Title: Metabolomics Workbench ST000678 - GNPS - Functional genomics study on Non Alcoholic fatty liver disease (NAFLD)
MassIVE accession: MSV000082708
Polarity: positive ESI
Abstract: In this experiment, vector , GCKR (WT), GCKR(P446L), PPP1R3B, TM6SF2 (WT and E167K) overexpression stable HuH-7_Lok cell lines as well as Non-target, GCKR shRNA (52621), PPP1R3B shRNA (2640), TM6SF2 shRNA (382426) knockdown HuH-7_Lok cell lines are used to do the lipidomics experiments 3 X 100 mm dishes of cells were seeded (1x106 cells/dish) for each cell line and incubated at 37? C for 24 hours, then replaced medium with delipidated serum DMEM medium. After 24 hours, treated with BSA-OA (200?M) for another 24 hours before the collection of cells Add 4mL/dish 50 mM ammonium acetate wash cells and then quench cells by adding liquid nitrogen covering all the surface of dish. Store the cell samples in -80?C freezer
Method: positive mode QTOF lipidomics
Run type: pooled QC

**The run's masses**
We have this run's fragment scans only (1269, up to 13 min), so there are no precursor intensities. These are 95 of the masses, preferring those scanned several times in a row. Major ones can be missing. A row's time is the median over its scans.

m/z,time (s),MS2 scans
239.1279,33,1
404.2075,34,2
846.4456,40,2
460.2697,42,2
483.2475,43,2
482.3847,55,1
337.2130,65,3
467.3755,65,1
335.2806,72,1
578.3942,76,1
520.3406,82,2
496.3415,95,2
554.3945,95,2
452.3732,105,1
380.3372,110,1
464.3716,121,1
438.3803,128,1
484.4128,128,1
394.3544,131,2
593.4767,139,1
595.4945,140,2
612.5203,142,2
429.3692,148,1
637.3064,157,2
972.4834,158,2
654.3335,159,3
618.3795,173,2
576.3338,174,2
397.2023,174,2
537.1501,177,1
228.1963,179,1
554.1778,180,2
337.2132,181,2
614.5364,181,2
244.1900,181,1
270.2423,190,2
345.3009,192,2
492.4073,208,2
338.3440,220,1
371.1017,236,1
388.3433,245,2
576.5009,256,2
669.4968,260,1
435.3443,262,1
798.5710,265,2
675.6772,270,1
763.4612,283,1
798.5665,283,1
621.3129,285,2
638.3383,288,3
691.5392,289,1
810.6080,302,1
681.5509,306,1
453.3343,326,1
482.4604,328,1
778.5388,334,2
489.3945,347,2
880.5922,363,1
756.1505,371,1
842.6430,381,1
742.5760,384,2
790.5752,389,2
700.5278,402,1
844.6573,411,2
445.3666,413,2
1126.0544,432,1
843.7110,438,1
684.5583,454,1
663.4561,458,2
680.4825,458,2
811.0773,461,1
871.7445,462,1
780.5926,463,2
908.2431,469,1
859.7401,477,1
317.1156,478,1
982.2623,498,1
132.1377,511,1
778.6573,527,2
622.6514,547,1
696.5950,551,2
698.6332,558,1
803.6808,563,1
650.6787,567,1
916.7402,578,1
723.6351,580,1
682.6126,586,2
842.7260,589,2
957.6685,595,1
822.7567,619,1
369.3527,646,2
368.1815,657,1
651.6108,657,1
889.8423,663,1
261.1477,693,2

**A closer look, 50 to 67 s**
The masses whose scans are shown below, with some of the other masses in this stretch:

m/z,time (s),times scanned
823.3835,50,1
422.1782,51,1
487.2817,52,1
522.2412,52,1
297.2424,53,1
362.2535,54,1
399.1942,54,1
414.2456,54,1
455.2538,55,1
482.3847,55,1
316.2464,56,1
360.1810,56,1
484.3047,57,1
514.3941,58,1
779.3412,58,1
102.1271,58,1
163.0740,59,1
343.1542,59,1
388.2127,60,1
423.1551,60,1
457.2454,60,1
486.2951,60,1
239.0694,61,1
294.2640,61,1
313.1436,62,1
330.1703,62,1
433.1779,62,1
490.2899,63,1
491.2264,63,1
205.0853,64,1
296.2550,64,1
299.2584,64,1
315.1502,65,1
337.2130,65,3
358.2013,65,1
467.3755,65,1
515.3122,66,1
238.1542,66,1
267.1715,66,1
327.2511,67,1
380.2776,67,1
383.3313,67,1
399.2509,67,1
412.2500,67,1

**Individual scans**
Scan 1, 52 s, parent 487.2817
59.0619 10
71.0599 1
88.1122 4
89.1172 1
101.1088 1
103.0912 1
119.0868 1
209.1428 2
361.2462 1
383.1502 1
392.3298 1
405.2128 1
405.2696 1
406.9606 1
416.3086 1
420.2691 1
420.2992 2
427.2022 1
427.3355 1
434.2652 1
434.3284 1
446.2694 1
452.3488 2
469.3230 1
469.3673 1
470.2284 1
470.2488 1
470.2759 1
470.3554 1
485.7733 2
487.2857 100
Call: Small ions: 88.1122 C5H14N+, 71.0599 C3H7N2+.

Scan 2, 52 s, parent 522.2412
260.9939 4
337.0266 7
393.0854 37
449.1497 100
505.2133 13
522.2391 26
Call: Losses from the precursor: NH3 to 505.2133. Ranked ion formulas (unconfirmed): C27H37N3NaO4S+, score 0.09.

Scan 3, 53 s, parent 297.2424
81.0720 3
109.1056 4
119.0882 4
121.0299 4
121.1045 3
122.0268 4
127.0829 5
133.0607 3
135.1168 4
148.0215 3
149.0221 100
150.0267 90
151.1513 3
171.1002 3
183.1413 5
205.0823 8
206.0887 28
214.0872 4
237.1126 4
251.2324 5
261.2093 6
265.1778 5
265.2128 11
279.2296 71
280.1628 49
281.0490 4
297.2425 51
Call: Losses from the precursor: H2O to 279.2296. Tentative composition C18H33O3+. This scan alone may not settle the call.

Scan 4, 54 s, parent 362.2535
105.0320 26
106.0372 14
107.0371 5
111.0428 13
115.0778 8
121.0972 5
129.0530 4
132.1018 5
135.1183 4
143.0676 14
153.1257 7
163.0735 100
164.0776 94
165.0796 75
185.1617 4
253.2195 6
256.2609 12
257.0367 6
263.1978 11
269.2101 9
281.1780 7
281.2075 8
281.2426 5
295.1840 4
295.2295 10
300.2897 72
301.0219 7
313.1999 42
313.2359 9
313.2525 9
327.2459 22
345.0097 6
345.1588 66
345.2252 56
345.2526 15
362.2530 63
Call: Losses from the precursor: NH3 to 345.2252. Tentative composition C18H36NO6+. The call may need more than this one scan.

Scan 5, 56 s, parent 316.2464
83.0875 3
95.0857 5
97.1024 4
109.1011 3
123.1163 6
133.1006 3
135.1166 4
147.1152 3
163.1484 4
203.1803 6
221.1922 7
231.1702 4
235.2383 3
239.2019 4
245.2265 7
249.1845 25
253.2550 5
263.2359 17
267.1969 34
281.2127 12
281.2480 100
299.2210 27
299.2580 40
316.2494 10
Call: Small ions: 123.1163 C9H15+, 95.0857 C7H11+.

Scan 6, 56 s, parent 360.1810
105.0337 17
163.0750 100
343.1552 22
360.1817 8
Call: Tentatively Di(propylene glycol) dibenzoate, CC(COCC(C)OC(=O)c1ccccc1)OC(=O)c1ccccc1 or a related isomer (C20H22O5, [M+NH4]+). Confidence 0.58.
Possible structures for C20H22O5 [M+NH4]+ (probability):
- Di(propylene glycol) dibenzoate, CC(COCC(C)OC(=O)c1ccccc1)OC(=O)c1ccccc1 (0.40)
- 3-(3-benzoyloxypropoxy)propyl benzoate, O=C(OCCCOCCCOC(=O)c1ccccc1)c1ccccc1 (0.08)
- 2-(2-benzoyloxypropoxy)propyl benzoate, CC(COC(=O)c1ccccc1)OCC(C)OC(=O)c1ccccc1 (0.04)
- 2-(1-benzoyloxypropan-2-yloxy)propyl benzoate, CC(COC(=O)c1ccccc1)OC(C)COC(=O)c1ccccc1 (0.03)
- none of these (0.45)

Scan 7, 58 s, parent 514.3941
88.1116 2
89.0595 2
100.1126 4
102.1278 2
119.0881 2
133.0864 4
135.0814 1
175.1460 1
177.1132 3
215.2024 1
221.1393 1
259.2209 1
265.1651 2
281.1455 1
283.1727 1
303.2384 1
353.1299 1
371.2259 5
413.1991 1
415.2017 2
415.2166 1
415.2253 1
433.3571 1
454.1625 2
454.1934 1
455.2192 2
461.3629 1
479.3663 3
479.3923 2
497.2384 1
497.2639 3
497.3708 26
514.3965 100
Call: Assigned product ions: 497.3708 C25H53O9+, 371.2259 C16H35O9+, 133.0864 C6H13O3+, 89.0595 C4H9O2+. Tentatively CCCCCCCCCOCCOCCOCCOCCOCCOCCOCCOCCO (C25H52O9, [M+NH4]+). Confidence 0.54.
Possible structures for C25H52O9 [M+NH4]+ (probability):
- CCCCCCCCCOCCOCCOCCOCCOCCOCCOCCOCCO (0.54)
- none of these (0.46)

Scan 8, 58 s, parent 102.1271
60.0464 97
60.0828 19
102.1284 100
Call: Tentative composition C6H16N+.

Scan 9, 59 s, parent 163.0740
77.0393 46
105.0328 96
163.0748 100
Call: Unknown.

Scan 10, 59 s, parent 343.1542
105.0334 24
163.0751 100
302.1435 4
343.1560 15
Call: Elutes with scan 6, and together they fit one molecule, C20H22O5, as [M+NH4]+ there and [M+H]+ here. Tentatively Di(propylene glycol) dibenzoate, CC(COCC(C)OC(=O)c1ccccc1)OC(=O)c1ccccc1 (C20H22O5, [M+H]+). Confidence 0.69. Likely class: Benzene and substituted derivatives.
Possible structures for C20H22O5 [M+H]+ (probability):
- Di(propylene glycol) dibenzoate, CC(COCC(C)OC(=O)c1ccccc1)OC(=O)c1ccccc1 (0.69)
- 2-(2-benzoyloxypropoxy)propyl benzoate, CC(COC(=O)c1ccccc1)OCC(C)OC(=O)c1ccccc1 (0.09)
- 3-(3-benzoyloxypropoxy)propyl benzoate, O=C(OCCCOCCCOC(=O)c1ccccc1)c1ccccc1 (0.08)
- 2-(1-benzoyloxypropan-2-yloxy)propyl benzoate, CC(COC(=O)c1ccccc1)OC(C)COC(=O)c1ccccc1 (0.08)
- none of these (0.06)

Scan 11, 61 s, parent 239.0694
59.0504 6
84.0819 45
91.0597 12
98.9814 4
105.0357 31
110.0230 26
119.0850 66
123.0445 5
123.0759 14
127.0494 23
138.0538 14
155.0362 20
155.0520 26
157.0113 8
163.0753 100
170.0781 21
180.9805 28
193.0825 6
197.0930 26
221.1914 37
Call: Not annotated.

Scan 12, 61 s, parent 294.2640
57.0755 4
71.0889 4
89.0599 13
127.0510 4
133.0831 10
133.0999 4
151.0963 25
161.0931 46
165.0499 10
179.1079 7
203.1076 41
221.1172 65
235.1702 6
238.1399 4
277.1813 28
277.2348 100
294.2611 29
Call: Losses from the precursor: NH3 to 277.2348. Small ions: 89.0599 C4H9O2+.

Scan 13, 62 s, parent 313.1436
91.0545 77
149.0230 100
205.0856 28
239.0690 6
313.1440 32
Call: Assigned ions: 149.0230 C8H5O3+, 91.0545 C7H7+. Likely Benzyl butyl phthalate, CCCCOC(=O)c1ccccc1C(=O)OCc1ccccc1 or a close isomer (C19H20O4, [M+H]+). Confidence 0.81. Likely class: Benzene and substituted derivatives.
Possible structures for C19H20O4 [M+H]+ (probability):
- Benzyl butyl phthalate, CCCCOC(=O)c1ccccc1C(=O)OCc1ccccc1 (0.45)
- none of these (0.55)

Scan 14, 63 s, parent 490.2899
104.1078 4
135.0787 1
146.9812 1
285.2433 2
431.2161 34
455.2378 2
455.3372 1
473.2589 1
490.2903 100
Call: Losses from the precursor: C3H9N to 431.2161. Tentatively the lipid LPC 14:0 (C22H46NO7P, [M+Na]+). Confidence 0.52.

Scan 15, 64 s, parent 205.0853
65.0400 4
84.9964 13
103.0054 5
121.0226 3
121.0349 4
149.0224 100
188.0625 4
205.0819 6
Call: Losses from the precursor: C4H8 to 149.0224. Tentatively Monobutyl phthalate, CCCCOC(=O)c1ccccc1C(=O)O (C12H14O4, [M+H-H2O]+). Confidence 0.53. Likely class: Benzene and substituted derivatives. This scan alone may not settle the call.
Possible structures for C12H14O4 [M+H-H2O]+ (probability):
- Monobutyl phthalate, CCCCOC(=O)c1ccccc1C(=O)O (0.53)
- none of these (0.47)

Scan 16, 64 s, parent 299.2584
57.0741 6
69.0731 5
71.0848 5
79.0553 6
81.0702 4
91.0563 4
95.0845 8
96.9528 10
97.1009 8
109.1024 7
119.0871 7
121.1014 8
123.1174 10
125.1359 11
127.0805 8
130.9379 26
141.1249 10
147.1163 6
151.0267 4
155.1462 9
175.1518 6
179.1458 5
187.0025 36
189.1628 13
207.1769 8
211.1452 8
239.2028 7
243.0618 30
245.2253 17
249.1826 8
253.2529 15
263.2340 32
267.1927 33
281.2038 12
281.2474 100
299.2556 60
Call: Losses from the precursor: H2O to 281.2474, CH2O2 to 253.2529, 3 H2O to 245.2253. Composition C18H35O3+; not identified further. This scan alone may not settle the call.

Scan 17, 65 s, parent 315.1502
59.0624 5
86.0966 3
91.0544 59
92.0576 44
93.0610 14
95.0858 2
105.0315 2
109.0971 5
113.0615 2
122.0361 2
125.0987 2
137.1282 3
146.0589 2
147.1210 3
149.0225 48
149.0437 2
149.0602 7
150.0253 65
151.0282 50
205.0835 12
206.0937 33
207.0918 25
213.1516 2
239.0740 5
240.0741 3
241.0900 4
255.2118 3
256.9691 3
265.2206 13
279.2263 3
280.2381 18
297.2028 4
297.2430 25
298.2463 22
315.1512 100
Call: Tentative composition C19H21O4+. What was isolated is the M+2 isotope of that ion.

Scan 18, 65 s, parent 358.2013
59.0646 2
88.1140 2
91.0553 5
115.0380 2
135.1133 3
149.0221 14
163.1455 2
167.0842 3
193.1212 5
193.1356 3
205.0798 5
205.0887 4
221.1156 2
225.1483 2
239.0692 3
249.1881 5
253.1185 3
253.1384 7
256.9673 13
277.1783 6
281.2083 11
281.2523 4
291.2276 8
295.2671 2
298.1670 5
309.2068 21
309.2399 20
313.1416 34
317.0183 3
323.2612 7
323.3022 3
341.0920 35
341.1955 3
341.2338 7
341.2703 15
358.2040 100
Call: Losses from the precursor: C2H7N to 313.1416.

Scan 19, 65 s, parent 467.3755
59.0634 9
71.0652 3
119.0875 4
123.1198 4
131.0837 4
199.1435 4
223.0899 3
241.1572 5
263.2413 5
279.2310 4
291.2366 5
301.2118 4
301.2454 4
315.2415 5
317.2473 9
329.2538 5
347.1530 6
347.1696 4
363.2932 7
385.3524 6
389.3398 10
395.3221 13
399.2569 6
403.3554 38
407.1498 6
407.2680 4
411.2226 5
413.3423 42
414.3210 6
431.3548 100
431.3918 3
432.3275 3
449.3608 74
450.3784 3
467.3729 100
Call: Losses from the precursor: H2O to 449.3608, 3 H2O to 413.3423, CH2O2 + H2O to 403.3554.

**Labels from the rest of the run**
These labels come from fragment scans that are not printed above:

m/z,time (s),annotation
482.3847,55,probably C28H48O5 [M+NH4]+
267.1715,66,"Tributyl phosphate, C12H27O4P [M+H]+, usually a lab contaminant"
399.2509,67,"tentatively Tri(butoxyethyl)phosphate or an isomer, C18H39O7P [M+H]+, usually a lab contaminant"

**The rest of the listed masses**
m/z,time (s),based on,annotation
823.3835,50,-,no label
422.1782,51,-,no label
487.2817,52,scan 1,no label
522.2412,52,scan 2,no label
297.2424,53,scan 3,tentatively C18H33O3+
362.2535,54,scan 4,tentatively C18H36NO6+
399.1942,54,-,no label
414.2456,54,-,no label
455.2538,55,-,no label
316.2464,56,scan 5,no label
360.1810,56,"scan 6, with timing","probably [M+NH4]+ of the molecule that gives 343.1542 (tentatively Di(propylene glycol) dibenzoate), usually a lab contaminant"
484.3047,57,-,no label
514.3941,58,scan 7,"tentatively CCCCCCCCCOCCOCCOCCOCCOCCOCCOCCOCCO, C25H52O9 [M+NH4]+, usually a lab contaminant"
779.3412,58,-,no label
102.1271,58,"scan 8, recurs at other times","tentatively C6H16N+ (perhaps background, or a peak's tail)"
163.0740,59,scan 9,no label
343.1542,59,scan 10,"tentatively Di(propylene glycol) dibenzoate, C20H22O5 [M+H]+, usually a lab contaminant"
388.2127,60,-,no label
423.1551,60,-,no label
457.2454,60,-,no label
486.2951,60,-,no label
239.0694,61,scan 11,no label
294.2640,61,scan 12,no label
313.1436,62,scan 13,"likely Benzyl butyl phthalate or an isomer, C19H20O4 [M+H]+, usually a lab contaminant"
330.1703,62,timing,"probably [M+NH4]+ of the molecule that gives 313.1436 (likely Benzyl butyl phthalate or an isomer), usually a lab contaminant"
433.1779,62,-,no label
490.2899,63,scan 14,"tentatively LPC 14:0, C22H46NO7P [M+Na]+"
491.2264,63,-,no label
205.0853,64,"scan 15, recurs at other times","tentatively Monobutyl phthalate, C12H14O4 [M+H-H2O]+, usually a lab contaminant (perhaps background, or a peak's tail)"
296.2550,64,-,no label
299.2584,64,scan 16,probably C18H35O3+
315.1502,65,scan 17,perhaps an isotope peak of C19H21O4+
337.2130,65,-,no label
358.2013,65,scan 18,no label
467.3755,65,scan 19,no label
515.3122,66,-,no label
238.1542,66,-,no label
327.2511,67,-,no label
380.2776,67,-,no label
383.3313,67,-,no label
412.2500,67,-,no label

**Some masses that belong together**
- At 59 s, 2 masses probably come from one molecule, tentatively Di(propylene glycol) dibenzoate (C20H22O5), usually a lab contaminant: 343.1542 [M+H]+ and 360.1810 [M+NH4]+.
- At 62 s, 2 masses probably come from one molecule, likely Benzyl butyl phthalate or an isomer (C19H20O4), usually a lab contaminant: 313.1436 [M+H]+ and 330.1703 [M+NH4]+.